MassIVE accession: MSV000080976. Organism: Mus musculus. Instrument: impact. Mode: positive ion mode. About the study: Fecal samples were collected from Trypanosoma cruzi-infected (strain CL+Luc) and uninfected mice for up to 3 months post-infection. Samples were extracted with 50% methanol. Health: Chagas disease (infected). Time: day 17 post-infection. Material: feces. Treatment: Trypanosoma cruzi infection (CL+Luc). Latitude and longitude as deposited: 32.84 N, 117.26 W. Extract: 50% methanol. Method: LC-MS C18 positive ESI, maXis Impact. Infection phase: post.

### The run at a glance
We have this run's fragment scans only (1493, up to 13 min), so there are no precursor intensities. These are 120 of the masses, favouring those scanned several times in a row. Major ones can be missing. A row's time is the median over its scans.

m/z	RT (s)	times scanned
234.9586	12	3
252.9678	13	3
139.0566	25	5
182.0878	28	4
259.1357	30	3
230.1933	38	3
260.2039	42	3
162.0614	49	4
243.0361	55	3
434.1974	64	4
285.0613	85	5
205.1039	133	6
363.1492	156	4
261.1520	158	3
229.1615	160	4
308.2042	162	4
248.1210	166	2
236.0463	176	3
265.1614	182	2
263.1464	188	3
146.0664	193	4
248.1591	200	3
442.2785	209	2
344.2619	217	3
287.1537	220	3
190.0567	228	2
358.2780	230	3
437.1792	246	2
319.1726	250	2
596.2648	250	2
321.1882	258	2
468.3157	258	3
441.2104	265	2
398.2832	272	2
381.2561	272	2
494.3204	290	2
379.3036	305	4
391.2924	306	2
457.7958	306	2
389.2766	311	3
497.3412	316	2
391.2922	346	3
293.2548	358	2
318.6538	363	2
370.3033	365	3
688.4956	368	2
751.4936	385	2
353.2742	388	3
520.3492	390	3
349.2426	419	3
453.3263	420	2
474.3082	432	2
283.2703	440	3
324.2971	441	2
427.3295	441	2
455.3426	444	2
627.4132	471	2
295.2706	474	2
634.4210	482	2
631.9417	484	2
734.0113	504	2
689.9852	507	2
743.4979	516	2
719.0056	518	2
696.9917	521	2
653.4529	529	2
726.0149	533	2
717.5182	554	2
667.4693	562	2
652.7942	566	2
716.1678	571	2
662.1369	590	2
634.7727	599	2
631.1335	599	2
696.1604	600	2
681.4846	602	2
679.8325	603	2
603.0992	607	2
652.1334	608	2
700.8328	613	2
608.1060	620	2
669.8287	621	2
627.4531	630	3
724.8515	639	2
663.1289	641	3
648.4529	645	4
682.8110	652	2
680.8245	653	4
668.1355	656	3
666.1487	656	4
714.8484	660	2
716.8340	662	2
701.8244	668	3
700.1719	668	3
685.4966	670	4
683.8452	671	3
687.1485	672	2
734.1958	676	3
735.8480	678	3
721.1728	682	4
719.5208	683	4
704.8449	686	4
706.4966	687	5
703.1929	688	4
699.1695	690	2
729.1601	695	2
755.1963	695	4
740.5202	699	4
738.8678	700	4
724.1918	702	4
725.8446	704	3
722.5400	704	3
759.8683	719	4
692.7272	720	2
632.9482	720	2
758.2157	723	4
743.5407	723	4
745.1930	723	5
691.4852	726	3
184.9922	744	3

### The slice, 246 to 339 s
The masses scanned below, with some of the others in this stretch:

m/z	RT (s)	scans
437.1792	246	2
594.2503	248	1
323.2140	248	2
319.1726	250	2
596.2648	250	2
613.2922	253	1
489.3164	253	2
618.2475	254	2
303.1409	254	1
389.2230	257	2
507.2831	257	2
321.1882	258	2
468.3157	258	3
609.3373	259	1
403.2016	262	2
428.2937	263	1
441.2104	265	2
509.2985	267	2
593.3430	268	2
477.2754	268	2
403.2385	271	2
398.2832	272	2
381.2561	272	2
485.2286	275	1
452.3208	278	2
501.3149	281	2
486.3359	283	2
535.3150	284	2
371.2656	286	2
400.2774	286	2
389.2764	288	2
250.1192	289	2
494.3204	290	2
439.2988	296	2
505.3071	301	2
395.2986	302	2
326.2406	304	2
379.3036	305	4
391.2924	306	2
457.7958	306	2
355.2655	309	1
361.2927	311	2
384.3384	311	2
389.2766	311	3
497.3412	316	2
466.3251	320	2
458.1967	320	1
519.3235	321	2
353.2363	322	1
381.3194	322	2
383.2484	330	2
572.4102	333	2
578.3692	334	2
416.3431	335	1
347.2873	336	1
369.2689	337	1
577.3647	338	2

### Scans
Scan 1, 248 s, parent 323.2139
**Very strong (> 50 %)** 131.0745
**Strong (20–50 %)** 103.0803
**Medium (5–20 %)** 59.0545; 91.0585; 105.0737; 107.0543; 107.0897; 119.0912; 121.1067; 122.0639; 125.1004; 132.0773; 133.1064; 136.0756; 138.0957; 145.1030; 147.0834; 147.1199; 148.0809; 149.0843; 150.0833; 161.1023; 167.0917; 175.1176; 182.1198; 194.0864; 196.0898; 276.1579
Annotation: Best ion formula, uncertain: C21H27N2O+.
Annotated peaks: 136.0756 = C8H10NO+; 145.1030 = C11H13+

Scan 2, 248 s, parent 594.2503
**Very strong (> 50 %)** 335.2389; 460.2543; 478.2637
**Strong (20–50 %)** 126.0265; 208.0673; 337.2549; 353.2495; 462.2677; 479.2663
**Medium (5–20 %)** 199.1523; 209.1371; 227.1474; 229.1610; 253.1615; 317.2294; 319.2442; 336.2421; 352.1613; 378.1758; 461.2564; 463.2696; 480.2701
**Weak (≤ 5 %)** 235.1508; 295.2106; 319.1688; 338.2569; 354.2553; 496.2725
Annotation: Ion C26H44NO10S2+, likely [M+H]+ of C26H43NO10S2; structure open.
Possible structures for C26H43NO10S2 [M+H]+ (probability): 0.04 CC(CCC(=O)NCCS(=O)(=O)O)C1CCC2C3C(=O)CC4CC(OS(=O)(=O)O)CCC4(C)C3CC(O)C12C (in silico); 0.03 CC(CCC(=O)NCCS(=O)(=O)O)C1CCC2C3C(OS(=O)(=O)O)CC4CC(=O)CCC4(C)C3CC(O)C12C (in silico); 0.03 CC(CCC(=O)NCCS(=O)(=O)O)C1CCC2C3C(O)CC4CC(=O)CCC4(C)C3CC(OS(=O)(=O)O)C12C (in silico); 0.90 not listed
Annotated peaks: 199.1523 = C12H23S+; 209.1371 = C13H21S+; 227.1474 = C13H23OS+; 229.1610 = C16H21O+; 319.1688 = C22H23O2+; 319.2442 = C24H31+; 335.2389 = C24H31O+; 353.2495 = C24H33O2+

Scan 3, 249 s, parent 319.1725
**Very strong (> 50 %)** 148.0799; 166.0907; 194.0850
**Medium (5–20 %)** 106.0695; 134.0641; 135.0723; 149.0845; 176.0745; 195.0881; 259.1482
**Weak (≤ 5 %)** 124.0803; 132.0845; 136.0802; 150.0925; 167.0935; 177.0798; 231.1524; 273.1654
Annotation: Tentative formulas, best first: C14H27N2O4S+ 0.18. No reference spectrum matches.

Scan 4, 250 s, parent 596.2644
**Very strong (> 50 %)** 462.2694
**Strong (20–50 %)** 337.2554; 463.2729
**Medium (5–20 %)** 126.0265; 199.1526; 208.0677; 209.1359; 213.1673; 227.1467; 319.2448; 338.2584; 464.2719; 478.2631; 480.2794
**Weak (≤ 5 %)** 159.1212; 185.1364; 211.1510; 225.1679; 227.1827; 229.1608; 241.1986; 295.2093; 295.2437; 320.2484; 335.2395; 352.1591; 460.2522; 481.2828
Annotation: Tentatively 3-Sulfocholyltaurine, CC(CCC(=O)NCCS(=O)(=O)O)C1CCC2C3C(O)CC4CC(OS(=O)(=O)O)CCC4(C)C3CC(O)C12C or a related isomer (C26H45NO10S2, [M+H]+).
Possible structures for C26H45NO10S2 [M+H]+ (probability): 0.40 3-Sulfocholyltaurine, CC(CCC(=O)NCCS(=O)(=O)O)C1CCC2C3C(O)CC4CC(OS(=O)(=O)O)CCC4(C)C3CC(O)C12C; 0.13 CC(CCC(=O)NCCS(=O)(=O)O)C1CCC2C3C(OS(=O)(=O)O)CC4CC(O)CCC4(C)C3CC(O)C12C; 0.06 CC(CCC(=O)NCCS(=O)(=O)O)C1CCC2C3C(OS(=O)(=O)O)C(O)C4CC(O)CCC4(C)C3CCC12C; 0.41 not listed
Annotated peaks: 199.1526 = C12H23S+; 209.1359 = C13H21S+; 213.1673 = C13H25S+; 227.1467 = C13H23OS+

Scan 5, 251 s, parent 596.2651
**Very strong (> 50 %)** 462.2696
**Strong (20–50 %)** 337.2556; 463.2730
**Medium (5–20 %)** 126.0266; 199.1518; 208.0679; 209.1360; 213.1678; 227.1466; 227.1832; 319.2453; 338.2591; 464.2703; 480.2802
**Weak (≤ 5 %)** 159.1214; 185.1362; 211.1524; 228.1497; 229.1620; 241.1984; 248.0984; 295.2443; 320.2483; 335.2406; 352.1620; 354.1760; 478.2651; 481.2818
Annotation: Tentatively 3-Sulfocholyltaurine, CC(CCC(=O)NCCS(=O)(=O)O)C1CCC2C3C(O)CC4CC(OS(=O)(=O)O)CCC4(C)C3CC(O)C12C or a related isomer (C26H45NO10S2, [M+H]+).
Possible structures for C26H45NO10S2 [M+H]+ (probability): 0.40 3-Sulfocholyltaurine, CC(CCC(=O)NCCS(=O)(=O)O)C1CCC2C3C(O)CC4CC(OS(=O)(=O)O)CCC4(C)C3CC(O)C12C; 0.13 CC(CCC(=O)NCCS(=O)(=O)O)C1CCC2C3C(OS(=O)(=O)O)CC4CC(O)CCC4(C)C3CC(O)C12C; 0.06 CC(CCC(=O)NCCS(=O)(=O)O)C1CCC2C3C(OS(=O)(=O)O)C(O)C4CC(O)CCC4(C)C3CCC12C; 0.41 not listed
Annotated peaks: 199.1518 = C12H23S+; 209.1360 = C13H21S+; 213.1678 = C13H25S+; 227.1466 = C13H23OS+; 227.1832 = C14H27S+

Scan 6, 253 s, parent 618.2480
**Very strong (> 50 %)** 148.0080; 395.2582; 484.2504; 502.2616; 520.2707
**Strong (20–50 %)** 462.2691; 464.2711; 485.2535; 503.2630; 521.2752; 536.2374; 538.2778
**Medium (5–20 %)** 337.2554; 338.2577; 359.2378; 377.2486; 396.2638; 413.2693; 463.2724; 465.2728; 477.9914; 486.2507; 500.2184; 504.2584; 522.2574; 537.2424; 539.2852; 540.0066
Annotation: Elutes with scan 4, and together they fit one molecule, C26H45NO10S2, as [M+H]+ there and [M+Na]+ here. Going by this scan only: Best ion formula, uncertain: C26H46NNaO10PS+.

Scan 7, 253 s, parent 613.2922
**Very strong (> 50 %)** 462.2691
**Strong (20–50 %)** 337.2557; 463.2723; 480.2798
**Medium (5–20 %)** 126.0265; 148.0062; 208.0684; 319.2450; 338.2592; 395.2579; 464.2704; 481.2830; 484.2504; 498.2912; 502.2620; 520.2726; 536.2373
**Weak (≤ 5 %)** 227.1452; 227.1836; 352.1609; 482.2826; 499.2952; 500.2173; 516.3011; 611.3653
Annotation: Appears at about the same time as scan 4, and together they fit one molecule, C26H45NO10S2, as [M+H]+ there and [M+NH4]+ here. That would make the ion C26H49N2O10S2+.
Possible structures for C26H45NO10S2 [M+NH4]+ (probability): 0.42 3-Sulfocholyltaurine, CC(CCC(=O)NCCS(=O)(=O)O)C1CCC2C3C(O)CC4CC(OS(=O)(=O)O)CCC4(C)C3CC(O)C12C; 0.06 CC(CCC(=O)NCCS(=O)(=O)O)C1CCC2C3C(OS(=O)(=O)O)CC4CC(O)CCC4(C)C3CC(O)C12C; 0.52 not listed
Annotated peaks: 148.0062 = C4H6NO3S+; 227.1452 = C16H19O+; 498.2912 = C23H48NO6S2+; 536.2373 = C24H42NO8S2+ (C2H7NO2 lost)

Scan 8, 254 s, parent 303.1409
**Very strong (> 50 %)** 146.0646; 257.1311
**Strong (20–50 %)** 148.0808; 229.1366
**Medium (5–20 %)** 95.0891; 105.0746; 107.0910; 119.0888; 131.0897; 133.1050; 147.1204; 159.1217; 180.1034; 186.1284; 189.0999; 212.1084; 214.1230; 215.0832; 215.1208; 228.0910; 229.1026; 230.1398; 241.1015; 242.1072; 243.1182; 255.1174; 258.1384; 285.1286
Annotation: Best ion formula, uncertain: C13H23N2O4S+. A better scan would help confirm this.
Annotated peaks: 105.0746 = C5H13S+; 119.0888 = C6H15S+; 131.0897 = C7H15S+; 133.1050 = C7H17S+; 146.0646 = C6H12NOS+; 147.1204 = C8H19S+; 148.0808 = C6H14NOS+; 159.1217 = C9H19S+; 180.1034 = C10H14NO2+; 229.1026 = C10H17N2O2S+ (C3H6O2 lost); 229.1366 = C11H21N2OS+ (C2H2O3 lost); 241.1015 = C11H17N2O2S+ (C2H6O2 lost); 243.1182 = C11H19N2O2S+ (C2H4O2 lost); 255.1174 = C12H19N2O2S+ (CH4O2 lost); 257.1311 = C12H21N2O2S+ (CH2O2 lost); 285.1286 = C13H21N2O3S+ (H2O lost)

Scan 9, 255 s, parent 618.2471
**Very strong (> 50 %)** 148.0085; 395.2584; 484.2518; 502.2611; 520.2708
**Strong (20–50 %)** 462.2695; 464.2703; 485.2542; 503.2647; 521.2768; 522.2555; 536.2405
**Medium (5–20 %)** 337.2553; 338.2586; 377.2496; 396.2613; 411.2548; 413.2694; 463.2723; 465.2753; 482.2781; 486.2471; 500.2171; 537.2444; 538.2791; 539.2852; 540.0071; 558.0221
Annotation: Elutes with scan 4, and the two masses fit one molecule, C26H45NO10S2, as [M+H]+ there and [M+Na]+ here. From this scan alone: Best ion formula, uncertain: C26H46NNaO10PS+.
Possible structures for C26H46NO10PS [M+Na]+ (probability): 0.15 CC(CCC(=O)NCCS(=O)(=O)O)C1CCC2C3C(O)CC4CC(OP(=O)(O)O)CCC4(C)C3CC(O)C12C; 0.85 not listed

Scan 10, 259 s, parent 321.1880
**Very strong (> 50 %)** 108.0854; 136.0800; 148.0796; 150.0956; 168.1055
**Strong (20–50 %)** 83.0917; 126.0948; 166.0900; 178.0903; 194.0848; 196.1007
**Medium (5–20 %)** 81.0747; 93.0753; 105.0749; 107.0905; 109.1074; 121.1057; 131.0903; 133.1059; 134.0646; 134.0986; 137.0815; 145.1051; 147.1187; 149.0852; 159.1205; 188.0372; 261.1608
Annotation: No formula scored well. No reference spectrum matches.

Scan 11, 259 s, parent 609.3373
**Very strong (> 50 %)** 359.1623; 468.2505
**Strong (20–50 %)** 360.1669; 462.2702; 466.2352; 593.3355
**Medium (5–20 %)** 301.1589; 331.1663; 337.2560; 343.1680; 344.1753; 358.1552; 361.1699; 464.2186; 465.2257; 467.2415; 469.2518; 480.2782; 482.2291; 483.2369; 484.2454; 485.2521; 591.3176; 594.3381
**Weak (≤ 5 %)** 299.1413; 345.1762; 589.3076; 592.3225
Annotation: Ion C33H45N4O7+, likely [M+H]+ of C33H44N4O7; structure open. A better scan would help confirm this.
Annotated peaks: 299.1413 = C17H19N2O3+; 337.2560 = C24H33O+; 343.1680 = C19H23N2O4+; 358.1552 = C22H20N3O2+; 359.1623 = C19H23N2O5+; 464.2186 = C26H30N3O5+; 465.2257 = C28H33O6+; 466.2352 = C26H32N3O5+; 467.2415 = C28H35O6+; 468.2505 = C26H34N3O5+; 480.2782 = C29H38NO5+; 482.2291 = C26H32N3O6+; 483.2369 = C28H35O7+; 484.2454 = C26H34N3O6+; 485.2521 = C28H37O7+; 591.3176 = C33H43N4O6+ (H2O lost)

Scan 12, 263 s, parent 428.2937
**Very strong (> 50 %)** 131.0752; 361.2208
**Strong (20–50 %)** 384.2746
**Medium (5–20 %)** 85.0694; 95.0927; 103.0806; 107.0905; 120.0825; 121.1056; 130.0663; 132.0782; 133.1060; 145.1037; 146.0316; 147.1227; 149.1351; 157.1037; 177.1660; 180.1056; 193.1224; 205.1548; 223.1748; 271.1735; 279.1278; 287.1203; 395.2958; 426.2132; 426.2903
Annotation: No formula scored well. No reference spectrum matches.

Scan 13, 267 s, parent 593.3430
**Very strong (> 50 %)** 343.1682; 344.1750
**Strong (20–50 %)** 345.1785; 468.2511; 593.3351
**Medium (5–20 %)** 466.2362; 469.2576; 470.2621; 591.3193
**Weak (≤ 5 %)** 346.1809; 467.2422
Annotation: Ion C33H45N4O6+, likely [M+H]+ of C33H44N4O6; structure open.
Possible structures for C33H44N4O6 [M+H]+ (probability): 0.12 CCC1=C(C)C(=O)NC1CC1=NC(=Cc2[nH]c(CC3NC(=O)C(CC)C3C)c(C)c2CCC(=O)O)C(CCC(=O)O)=C1C (in silico); 0.04 CCC=C(C)C(Cc1[nH]c(C=C2N=C(CC3NC(=O)C(C)=C3CC)C(C)=C2CCC(=O)O)c(CCC(=O)O)c1C)NC=O; 0.84 not listed
Annotated peaks: 467.2422 = C28H35O6+; 468.2511 = C26H34N3O5+; 469.2576 = C28H37O6+; 593.3351 = precursor

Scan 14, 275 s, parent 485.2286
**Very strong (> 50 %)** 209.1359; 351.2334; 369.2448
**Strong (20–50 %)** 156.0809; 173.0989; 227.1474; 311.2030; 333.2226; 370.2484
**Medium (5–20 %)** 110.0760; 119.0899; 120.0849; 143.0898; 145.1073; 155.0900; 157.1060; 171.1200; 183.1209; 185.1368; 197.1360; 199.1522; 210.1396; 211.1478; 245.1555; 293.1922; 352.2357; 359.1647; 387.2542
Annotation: Best ion formula, uncertain: C24H38O8P+. Some main peaks are unassigned, so the spectrum may be mixed.

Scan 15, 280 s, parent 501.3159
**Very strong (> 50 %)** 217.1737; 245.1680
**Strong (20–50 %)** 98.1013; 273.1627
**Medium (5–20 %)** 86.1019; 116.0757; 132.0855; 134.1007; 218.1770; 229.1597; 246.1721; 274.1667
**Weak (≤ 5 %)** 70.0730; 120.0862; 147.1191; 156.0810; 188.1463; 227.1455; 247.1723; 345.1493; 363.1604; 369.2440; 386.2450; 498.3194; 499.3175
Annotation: Tentative formulas, best first: C29H45N2O3S+ 0.10. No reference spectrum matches.

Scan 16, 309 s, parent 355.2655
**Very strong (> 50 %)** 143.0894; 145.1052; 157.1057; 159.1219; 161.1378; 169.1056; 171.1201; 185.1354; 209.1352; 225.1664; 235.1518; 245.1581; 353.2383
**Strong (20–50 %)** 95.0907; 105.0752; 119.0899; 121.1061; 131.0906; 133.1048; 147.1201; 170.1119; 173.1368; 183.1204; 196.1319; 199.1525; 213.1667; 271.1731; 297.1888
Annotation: Ion formula C24H35O2+; adduct and structure open. Some main peaks are unassigned, so the spectrum may be mixed.

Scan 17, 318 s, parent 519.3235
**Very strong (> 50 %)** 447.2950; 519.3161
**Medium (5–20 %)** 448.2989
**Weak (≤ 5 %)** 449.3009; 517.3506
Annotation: Tentative formulas, best first: C32H43N2O4+ 0.11. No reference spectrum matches.

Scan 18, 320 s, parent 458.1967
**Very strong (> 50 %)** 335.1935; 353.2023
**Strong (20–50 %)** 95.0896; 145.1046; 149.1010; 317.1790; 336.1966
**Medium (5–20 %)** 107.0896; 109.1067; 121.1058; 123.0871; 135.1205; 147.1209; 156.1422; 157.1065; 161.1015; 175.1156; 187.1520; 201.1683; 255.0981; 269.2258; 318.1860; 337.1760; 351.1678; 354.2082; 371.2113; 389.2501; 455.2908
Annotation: Mass differences fit C2H8NO4P to 317.1790. No formula scored well. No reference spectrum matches.

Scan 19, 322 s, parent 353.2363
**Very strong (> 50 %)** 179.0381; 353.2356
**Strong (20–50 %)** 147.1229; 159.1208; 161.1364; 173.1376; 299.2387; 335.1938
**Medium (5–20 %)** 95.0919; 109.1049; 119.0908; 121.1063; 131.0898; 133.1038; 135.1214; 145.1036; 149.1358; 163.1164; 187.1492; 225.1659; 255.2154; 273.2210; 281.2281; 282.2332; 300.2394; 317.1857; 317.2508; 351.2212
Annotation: Best ion formula, uncertain: C20H33O5+. Some main peaks are unassigned, so the spectrum may be mixed.

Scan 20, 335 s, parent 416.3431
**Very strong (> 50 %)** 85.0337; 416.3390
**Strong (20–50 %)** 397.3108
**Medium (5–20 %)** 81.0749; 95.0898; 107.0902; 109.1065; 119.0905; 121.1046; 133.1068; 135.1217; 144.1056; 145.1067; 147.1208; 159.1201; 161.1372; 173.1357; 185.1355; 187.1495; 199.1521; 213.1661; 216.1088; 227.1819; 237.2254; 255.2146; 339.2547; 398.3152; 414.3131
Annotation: No formula scored well. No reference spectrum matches.

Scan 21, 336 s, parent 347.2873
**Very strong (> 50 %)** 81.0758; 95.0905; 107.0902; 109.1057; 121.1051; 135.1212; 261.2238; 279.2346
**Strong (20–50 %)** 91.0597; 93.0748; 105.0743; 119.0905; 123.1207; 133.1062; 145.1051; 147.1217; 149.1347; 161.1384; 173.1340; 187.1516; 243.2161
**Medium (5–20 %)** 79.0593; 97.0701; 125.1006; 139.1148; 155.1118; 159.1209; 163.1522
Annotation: No formula scored well. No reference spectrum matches.

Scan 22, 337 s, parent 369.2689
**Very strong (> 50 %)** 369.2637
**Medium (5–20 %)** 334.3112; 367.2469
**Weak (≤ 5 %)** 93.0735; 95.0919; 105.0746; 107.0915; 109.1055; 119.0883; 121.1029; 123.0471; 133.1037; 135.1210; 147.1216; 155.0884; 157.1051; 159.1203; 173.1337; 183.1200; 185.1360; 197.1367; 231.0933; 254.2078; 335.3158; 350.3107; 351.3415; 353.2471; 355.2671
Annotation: Best ion formula, uncertain: C21H37O5+. A better scan would help confirm this.

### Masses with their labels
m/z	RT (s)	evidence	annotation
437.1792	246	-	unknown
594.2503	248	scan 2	probably C26H43NO10S2 [M+H]+
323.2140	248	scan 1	tentatively C21H27N2O+
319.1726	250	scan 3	unknown
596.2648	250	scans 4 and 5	tentatively 3-Sulfocholyltaurine or an isomer, C26H45NO10S2 [M+H]+
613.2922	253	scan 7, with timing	probably [M+NH4]+ of the molecule that gives 596.2648 (tentatively 3-Sulfocholyltaurine or an isomer)
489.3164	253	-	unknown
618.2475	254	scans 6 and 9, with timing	tentatively C26H46NNaO10PS+, though it may just be [M+Na]+ of the molecule that gives 596.2648 (tentatively 3-Sulfocholyltaurine or an isomer)
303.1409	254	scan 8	tentatively C13H23N2O4S+
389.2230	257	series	probably an ethoxylated polymer, in a series with steps of C2H4O
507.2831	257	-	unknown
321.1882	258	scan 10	unknown
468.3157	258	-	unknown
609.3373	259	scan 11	probably C33H44N4O7 [M+H]+
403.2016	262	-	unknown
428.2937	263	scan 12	unknown
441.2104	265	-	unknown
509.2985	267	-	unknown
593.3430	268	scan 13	probably C33H44N4O6 [M+H]+
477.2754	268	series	probably an ethoxylated polymer, in a series with steps of C2H4O
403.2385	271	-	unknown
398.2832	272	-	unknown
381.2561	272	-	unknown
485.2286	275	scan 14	tentatively C24H38O8P+ (the spectrum may be mixed)
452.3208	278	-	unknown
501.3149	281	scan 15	unknown
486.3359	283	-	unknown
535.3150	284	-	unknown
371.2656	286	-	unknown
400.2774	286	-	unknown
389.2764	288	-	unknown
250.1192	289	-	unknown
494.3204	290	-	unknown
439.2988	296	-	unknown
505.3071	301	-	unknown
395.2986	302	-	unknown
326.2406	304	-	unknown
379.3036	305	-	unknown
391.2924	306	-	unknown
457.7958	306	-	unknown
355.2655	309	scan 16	probably C24H35O2+ (the spectrum may be mixed)
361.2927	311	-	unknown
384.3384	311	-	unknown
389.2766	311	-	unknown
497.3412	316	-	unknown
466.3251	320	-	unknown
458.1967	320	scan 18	unknown
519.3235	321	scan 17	unknown
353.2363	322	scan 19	tentatively C20H33O5+ (the spectrum may be mixed)
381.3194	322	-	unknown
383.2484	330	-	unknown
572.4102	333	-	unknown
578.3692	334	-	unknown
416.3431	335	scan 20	unknown
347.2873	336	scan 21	unknown
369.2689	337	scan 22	tentatively C21H37O5+
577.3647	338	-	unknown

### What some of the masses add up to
- At 250 s, 2 masses probably come from one molecule, tentatively 3-Sulfocholyltaurine or an isomer (C26H45NO10S2): 596.2648 [M+H]+ and 613.2922 [M+NH4]+.